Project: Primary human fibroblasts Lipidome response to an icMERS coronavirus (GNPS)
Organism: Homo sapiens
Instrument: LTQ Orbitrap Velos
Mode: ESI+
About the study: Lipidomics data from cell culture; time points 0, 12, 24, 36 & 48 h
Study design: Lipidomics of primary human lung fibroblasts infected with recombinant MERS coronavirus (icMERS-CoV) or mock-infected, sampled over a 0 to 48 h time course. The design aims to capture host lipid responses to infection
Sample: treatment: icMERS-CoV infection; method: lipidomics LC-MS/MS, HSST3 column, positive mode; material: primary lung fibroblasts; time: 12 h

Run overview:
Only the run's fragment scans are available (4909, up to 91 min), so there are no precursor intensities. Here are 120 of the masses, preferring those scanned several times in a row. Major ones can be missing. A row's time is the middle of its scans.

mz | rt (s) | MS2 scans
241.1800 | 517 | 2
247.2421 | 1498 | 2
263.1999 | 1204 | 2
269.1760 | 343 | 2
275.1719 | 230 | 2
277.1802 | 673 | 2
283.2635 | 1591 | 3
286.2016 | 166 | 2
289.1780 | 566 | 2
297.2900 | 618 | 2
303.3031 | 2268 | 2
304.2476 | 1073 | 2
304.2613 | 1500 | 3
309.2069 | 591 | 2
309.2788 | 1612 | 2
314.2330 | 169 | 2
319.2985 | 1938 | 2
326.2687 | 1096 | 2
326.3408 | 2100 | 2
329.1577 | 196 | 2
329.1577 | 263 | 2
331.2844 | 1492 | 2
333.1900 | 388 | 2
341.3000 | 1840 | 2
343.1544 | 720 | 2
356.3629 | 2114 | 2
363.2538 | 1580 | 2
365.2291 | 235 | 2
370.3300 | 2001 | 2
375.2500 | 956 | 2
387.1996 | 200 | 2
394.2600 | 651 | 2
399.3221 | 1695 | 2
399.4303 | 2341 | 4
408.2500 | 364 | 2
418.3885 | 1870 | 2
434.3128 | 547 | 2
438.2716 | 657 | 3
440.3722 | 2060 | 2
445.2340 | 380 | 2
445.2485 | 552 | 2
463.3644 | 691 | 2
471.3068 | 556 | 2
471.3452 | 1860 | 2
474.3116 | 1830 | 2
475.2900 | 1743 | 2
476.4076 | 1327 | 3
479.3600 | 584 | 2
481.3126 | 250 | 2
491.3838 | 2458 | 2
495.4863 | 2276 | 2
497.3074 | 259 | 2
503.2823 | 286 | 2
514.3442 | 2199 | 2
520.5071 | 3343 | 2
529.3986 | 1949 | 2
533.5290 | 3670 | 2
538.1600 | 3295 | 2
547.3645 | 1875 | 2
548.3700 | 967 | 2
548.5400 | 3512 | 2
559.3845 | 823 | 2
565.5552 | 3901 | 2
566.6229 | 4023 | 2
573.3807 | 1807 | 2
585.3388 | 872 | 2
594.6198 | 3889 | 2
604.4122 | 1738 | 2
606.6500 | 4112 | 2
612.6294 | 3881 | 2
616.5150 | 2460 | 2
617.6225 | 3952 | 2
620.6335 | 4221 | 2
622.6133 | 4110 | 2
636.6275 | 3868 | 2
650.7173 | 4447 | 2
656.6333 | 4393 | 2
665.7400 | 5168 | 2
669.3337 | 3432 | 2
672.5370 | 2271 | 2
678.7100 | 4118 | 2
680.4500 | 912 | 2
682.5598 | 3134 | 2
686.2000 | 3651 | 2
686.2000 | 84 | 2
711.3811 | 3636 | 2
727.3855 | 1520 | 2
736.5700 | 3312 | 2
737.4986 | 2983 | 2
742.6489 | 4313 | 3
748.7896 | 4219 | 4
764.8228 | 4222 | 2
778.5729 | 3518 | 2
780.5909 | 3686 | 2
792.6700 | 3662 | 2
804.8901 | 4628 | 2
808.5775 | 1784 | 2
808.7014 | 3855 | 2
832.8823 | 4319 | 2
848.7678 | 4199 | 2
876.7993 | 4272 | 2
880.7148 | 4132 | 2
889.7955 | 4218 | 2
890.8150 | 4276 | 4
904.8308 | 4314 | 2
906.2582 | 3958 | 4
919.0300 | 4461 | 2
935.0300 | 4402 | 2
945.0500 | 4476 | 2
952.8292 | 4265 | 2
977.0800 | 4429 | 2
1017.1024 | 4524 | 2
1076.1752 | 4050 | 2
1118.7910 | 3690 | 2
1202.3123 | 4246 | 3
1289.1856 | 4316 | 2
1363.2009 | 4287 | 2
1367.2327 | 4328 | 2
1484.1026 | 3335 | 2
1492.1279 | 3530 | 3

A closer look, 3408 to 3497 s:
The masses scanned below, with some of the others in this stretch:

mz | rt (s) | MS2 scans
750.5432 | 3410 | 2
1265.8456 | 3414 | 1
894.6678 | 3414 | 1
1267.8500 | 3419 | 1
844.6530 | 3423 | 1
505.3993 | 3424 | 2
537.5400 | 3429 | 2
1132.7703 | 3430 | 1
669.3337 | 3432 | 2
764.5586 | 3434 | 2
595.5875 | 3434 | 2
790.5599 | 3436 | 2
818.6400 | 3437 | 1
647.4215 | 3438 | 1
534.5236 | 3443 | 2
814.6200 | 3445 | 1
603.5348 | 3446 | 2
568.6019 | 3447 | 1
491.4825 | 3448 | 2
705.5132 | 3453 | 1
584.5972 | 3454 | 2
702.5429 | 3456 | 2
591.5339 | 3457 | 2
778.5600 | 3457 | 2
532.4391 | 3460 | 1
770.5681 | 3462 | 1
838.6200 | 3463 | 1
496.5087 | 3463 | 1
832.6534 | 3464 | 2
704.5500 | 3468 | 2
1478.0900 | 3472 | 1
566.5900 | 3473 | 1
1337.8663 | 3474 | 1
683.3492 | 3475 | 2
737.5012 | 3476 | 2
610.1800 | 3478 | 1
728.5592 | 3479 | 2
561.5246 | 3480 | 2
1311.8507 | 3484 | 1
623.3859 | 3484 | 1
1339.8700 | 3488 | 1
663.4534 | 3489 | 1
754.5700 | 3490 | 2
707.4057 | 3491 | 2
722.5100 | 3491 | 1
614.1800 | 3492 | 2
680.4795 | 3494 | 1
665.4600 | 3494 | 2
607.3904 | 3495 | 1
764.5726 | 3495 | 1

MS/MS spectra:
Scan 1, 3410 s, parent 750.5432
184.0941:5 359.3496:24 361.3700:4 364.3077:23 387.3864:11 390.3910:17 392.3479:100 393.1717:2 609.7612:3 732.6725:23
Ion formula probably C43H77NO7P+. This scan alone may not settle the call.

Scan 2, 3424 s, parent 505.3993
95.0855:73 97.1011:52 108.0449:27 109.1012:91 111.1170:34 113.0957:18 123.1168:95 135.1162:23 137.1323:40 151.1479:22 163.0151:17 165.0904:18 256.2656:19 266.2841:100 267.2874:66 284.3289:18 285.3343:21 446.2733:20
Low-mass fragments fit 151.1479 C11H19+, 123.1168 C9H15+, 111.1170 C8H15+, 109.1012 C8H13+, 97.1011 C7H13+, 95.0855 C7H11+. Tentative formulas, best first: C30H53N2O4+ 0.28. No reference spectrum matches.

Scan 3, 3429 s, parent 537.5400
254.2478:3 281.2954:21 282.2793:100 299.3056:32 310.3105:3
Likely N-[2-(hexadecanoylamino)ethyl]hexadecanamide, CCCCCCCCCCCCCCCC(=O)NCCNC(=O)CCCCCCCCCCCCCCC or a close isomer (C34H68N2O2, [M+H]+). Likely class: Fatty Acyls.
Peak assignments: m/z 299.3056 C18H39N2O+; m/z 282.2793 C18H36NO+; m/z 281.2954 C18H37N2+

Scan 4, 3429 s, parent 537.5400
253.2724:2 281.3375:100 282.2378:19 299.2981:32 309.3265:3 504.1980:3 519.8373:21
Ion formula probably C34H69N2O2+. This scan alone may not settle the call. Some main peaks are unassigned, so the spectrum may be mixed.

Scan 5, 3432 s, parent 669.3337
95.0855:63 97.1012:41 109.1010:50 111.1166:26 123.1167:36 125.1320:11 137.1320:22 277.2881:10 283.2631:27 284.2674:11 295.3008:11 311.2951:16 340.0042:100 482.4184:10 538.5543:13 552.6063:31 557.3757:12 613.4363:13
Low-mass fragments fit 125.1320 C9H17+, 123.1167 C9H15+, 111.1166 C8H15+, 109.1010 C8H13+, 97.1012 C7H13+, 95.0855 C7H11+. Formula: undetermined. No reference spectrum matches.

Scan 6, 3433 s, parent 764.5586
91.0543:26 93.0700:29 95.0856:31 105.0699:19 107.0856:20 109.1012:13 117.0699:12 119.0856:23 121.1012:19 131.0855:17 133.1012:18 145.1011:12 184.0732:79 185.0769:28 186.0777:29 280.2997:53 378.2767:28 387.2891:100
ether phosphatidylcholine; PC O-36:6; C44H78NO7P; [M+H]+. Only the total of carbons and double bonds is known.
Peak assignments: m/z 387.2891 C25H39O3+; m/z 280.2997 C19H38N+; m/z 186.0777 C8H12NO4+; m/z 184.0732 C5H15NO4P+; m/z 145.1011 C11H13+; m/z 133.1012 C10H13+; m/z 131.0855 C10H11+; m/z 121.1012 C9H13+; m/z 119.0856 C9H11+; m/z 117.0699 C9H9+; m/z 109.1012 C8H13+; m/z 107.0856 C8H11+; m/z 105.0699 C8H9+; m/z 95.0856 C7H11+; m/z 93.0700 C7H9+; m/z 91.0543 C7H7+

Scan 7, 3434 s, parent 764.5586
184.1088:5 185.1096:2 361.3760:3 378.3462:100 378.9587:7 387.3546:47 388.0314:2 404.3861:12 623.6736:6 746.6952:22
Ion formula probably C44H79NO7P+. Likely class: Glycerophospholipids. This scan alone may not settle the call.
Peak assignments: m/z 404.3861 C27H50NO+; m/z 184.1088 C6H19NO3P+

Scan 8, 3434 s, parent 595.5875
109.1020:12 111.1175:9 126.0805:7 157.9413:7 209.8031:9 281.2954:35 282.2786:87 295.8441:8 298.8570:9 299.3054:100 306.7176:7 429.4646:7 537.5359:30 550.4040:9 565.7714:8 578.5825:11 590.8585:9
Low-mass fragments fit 111.1175 C8H15+, 109.1020 C8H13+. Formula: undetermined. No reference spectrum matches.

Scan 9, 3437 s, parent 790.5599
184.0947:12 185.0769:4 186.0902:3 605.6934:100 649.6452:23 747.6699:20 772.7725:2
Ion formula probably C42H81NO10P+. This scan alone may not settle the call. Some main peaks are unassigned, so the spectrum may be mixed.

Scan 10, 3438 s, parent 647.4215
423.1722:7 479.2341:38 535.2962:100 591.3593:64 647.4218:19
Neutral losses: C4H8 to 591.3593. Tentative formulas, best first: C30H63O14+ 0.19. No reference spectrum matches.

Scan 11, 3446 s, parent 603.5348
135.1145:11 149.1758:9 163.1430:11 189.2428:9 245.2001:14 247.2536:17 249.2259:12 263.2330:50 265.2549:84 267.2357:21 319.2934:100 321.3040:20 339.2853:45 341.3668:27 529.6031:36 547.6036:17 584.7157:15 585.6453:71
Ion formula probably C39H71O4+.

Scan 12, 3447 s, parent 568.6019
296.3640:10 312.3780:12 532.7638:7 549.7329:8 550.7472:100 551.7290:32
The ion is C37H78NO2+. This scan alone may not settle the call.

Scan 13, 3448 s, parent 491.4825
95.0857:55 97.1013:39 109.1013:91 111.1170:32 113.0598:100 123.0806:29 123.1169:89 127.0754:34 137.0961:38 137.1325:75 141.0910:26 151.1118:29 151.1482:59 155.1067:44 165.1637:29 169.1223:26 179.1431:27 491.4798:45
Ion C33H63O2+, likely [M+H]+ of C33H62O2; structure open.
Peak assignments: m/z 491.4798 precursor; m/z 179.1431 C12H19O+; m/z 169.1223 C10H17O2+; m/z 165.1637 C12H21+; m/z 155.1067 C9H15O2+; m/z 151.1482 C11H19+; m/z 151.1118 C10H15O+; m/z 141.0910 C8H13O2+; m/z 137.1325 C10H17+; m/z 137.0961 C9H13O+; m/z 127.0754 C7H11O2+; m/z 123.1169 C9H15+; m/z 123.0806 C8H11O+; m/z 113.0598 C6H9O2+; m/z 111.1170 C8H15+; m/z 109.1013 C8H13+; m/z 97.1013 C7H13+; m/z 95.0857 C7H11+
Possible structures for C33H62O2 [M+H]+ (probability): 0.13 CCCCCCCCCCCCCCCCCCCCCCCCCCCCC1=CC(C)OC1=O (in silico); 0.87 something else

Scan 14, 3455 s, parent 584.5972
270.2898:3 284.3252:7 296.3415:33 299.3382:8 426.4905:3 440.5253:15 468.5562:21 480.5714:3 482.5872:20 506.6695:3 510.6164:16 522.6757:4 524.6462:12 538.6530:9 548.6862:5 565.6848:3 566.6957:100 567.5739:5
Likely inorganic or metal-containing ion. This scan alone may not settle the call.

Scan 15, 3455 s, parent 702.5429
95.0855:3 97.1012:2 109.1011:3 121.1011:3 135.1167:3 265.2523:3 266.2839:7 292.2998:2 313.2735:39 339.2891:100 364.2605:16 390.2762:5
The ion is C39H77NO7P+. Likely class: Glycerophospholipids.
Peak assignments: m/z 390.2762 C20H41NO4P+; m/z 339.2891 C21H39O3+; m/z 313.2735 C19H37O3+; m/z 266.2839 C18H36N+

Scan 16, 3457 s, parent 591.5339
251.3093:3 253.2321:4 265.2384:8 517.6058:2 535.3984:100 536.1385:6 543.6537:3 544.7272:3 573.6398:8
Ion formula probably C38H71O4+. This scan alone may not settle the call. Some main peaks are unassigned, so the spectrum may be mixed.

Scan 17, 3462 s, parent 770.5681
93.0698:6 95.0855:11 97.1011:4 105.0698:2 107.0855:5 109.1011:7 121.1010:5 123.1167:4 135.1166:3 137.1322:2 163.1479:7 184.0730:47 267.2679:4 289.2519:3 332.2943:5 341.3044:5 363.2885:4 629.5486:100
The ion is C43H81NO8P+. Likely class: Glycerophospholipids.
Peak assignments: m/z 629.5486 C41H73O4+ loss of C2H8NO4P; m/z 341.3044 C21H41O3+; m/z 332.2943 C22H38NO+; m/z 267.2679 C18H35O+; m/z 184.0730 C5H15NO4P+; m/z 163.1479 C12H19+; m/z 123.1167 C9H15+; m/z 121.1010 C9H13+; m/z 109.1011 C8H13+; m/z 107.0855 C8H11+; m/z 95.0855 C7H11+; m/z 93.0698 C7H9+

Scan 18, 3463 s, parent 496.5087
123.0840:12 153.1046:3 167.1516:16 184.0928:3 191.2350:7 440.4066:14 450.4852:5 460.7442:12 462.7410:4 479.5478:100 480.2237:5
Ion formula probably C32H66NO2+.

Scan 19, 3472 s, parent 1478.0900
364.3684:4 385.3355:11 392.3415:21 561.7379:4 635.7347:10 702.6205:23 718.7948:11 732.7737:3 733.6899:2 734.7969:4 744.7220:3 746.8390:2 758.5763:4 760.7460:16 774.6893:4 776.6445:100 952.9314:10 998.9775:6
Ion formula probably C82H156N2NaO14P2+. Another ion of the same compound would help confirm this. Some main peaks are unassigned, so the spectrum may be mixed.

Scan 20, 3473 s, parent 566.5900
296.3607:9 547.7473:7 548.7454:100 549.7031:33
Likely inorganic or metal-containing ion. This scan alone may not settle the call.

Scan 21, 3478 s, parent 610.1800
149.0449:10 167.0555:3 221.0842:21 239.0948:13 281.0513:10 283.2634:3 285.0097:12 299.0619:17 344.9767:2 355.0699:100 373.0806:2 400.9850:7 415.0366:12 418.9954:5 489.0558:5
Likely siloxane background ion. This scan alone may not settle the call.

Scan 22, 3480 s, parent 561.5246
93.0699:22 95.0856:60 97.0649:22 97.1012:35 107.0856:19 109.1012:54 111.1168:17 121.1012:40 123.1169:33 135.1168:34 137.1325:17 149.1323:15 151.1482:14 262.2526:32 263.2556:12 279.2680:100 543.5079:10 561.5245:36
Ion C37H69O3+, likely [M+H]+ of C37H68O3; structure open.
Peak assignments: m/z 561.5245 precursor; m/z 279.2680 C19H35O+; m/z 151.1482 C11H19+; m/z 149.1323 C11H17+; m/z 137.1325 C10H17+; m/z 135.1168 C10H15+; m/z 123.1169 C9H15+; m/z 121.1012 C9H13+; m/z 111.1168 C8H15+; m/z 109.1012 C8H13+; m/z 107.0856 C8H11+; m/z 97.1012 C7H13+; m/z 97.0649 C6H9O+; m/z 95.0856 C7H11+; m/z 93.0699 C7H9+

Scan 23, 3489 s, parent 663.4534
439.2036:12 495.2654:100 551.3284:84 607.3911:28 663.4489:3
Likely Tris(2,4-di-tert-butylphenyl)phosphate, CC(C)(C)c1ccc(OP(=O)(Oc2ccc(C(C)(C)C)cc2C(C)(C)C)Oc2ccc(C(C)(C)C)cc2C(C)(C)C)c(C(C)(C)C)c1 or a close isomer (C42H63O4P, [M+H]+). Likely class: Organic phosphoric acids and derivatives.
Peak assignments: m/z 663.4489 precursor; m/z 607.3911 C38H56O4P+ loss of C4H8; m/z 551.3284 C34H48O4P+ loss of C8H16; m/z 495.2654 C30H40O4P+ loss of C12H24; m/z 439.2036 C26H32O4P+
Possible structures for C42H63O4P [M+H]+ (probability): 0.40 Tris(2,4-di-tert-butylphenyl)phosphate, CC(C)(C)c1ccc(OP(=O)(Oc2ccc(C(C)(C)C)cc2C(C)(C)C)Oc2ccc(C(C)(C)C)cc2C(C)(C)C)c(C(C)(C)C)c1; 0.04 tris(3,5-ditert-butylphenyl) phosphate, CC(C)(C)c1cc(OP(=O)(Oc2cc(C(C)(C)C)cc(C(C)(C)C)c2)Oc2cc(C(C)(C)C)cc(C(C)(C)C)c2)cc(C(C)(C)C)c1; 0.56 something else

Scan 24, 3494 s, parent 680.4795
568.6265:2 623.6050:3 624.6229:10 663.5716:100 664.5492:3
Ion formula probably C42H67NO4P+. Another ion of the same compound would help confirm this. Some main peaks are unassigned, so the spectrum may be mixed.

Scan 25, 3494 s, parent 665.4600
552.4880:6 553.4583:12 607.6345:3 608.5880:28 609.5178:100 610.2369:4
Ion formula probably C42H64O4P+. What was isolated is the M+2 isotope of that ion.

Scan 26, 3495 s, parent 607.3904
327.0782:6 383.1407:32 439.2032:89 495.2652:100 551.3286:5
Ion C38H56O4P+, likely [M+H]+ of C38H55O4P; structure open. Likely class: Organic phosphoric acids and derivatives.
Peak assignments: m/z 551.3286 C34H48O4P+ loss of C4H8; m/z 495.2652 C30H40O4P+ loss of C8H16; m/z 439.2032 C26H32O4P+ loss of C12H24; m/z 383.1407 C22H24O4P+
Possible structures for C38H55O4P [M+H]+ (probability): 0.16 CC(C)(C)c1ccc(OP(=O)(Oc2ccc(C(C)(C)C)cc2C(C)(C)C)Oc2ccc(C(C)(C)C)cc2C(C)(C)C)cc1 (in silico); 0.04 (2-tert-butylphenyl) bis(2,4-ditert-butylphenyl) phosphate, CC(C)(C)c1ccc(OP(=O)(Oc2ccccc2C(C)(C)C)Oc2ccc(C(C)(C)C)cc2C(C)(C)C)c(C(C)(C)C)c1; 0.80 something else

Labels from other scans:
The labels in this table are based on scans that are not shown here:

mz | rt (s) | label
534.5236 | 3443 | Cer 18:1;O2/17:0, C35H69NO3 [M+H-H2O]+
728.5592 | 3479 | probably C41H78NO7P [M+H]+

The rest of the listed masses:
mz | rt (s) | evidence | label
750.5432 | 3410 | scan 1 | tentatively C43H77NO7P+
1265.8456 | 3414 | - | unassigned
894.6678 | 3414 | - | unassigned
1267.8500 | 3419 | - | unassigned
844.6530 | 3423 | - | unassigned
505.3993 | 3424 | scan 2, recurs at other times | unassigned (perhaps background, or a peak's tail)
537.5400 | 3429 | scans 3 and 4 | likely N-[2-(hexadecanoylamino)ethyl]hexadecanamide or an isomer, C34H68N2O2 [M+H]+, usually a lab contaminant
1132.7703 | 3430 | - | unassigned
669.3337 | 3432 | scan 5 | unassigned
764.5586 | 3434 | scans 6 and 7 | PC O-36:6, C44H78NO7P [M+H]+
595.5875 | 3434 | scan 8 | unassigned
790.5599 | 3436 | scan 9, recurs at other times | tentatively C42H81NO10P+ (the spectrum may be mixed) (perhaps background, or a peak's tail)
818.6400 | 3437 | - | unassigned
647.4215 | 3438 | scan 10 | unassigned
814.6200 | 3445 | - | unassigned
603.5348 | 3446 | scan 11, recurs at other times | tentatively C39H71O4+ (perhaps background, or a peak's tail)
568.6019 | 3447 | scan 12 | probably C37H78NO2+
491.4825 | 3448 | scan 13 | probably C33H62O2 [M+H]+
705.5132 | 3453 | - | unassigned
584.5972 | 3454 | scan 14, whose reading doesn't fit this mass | unassigned
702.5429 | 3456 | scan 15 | C39H77NO7P+
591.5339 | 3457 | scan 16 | tentatively C38H71O4+ (the spectrum may be mixed)
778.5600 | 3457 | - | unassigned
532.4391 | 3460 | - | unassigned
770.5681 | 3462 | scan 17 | C43H81NO8P+
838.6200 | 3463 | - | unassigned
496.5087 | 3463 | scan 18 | tentatively C32H66NO2+
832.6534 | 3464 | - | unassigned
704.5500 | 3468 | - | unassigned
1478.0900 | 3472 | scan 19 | tentatively C82H156N2NaO14P2+ (the spectrum may be mixed)
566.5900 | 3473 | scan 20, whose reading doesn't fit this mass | unassigned
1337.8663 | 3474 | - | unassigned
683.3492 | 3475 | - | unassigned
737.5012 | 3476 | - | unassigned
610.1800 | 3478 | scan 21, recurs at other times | probably a siloxane background ion (perhaps background, or a peak's tail)
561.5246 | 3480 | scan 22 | probably C37H68O3 [M+H]+
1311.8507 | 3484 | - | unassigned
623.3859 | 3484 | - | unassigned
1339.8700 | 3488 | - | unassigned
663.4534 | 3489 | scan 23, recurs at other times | likely Tris(2,4-di-tert-butylphenyl)phosphate or an isomer, C42H63O4P [M+H]+, usually a lab contaminant (perhaps background, or a peak's tail)
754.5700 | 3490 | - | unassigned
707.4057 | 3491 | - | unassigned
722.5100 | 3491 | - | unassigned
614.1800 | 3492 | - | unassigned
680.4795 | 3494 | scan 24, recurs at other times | tentatively C42H67NO4P+ (the spectrum may be mixed) (perhaps background, or a peak's tail)
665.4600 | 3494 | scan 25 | perhaps an isotope peak of C42H64O4P+
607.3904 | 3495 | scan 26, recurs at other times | probably C38H55O4P [M+H]+ (perhaps background, or a peak's tail)
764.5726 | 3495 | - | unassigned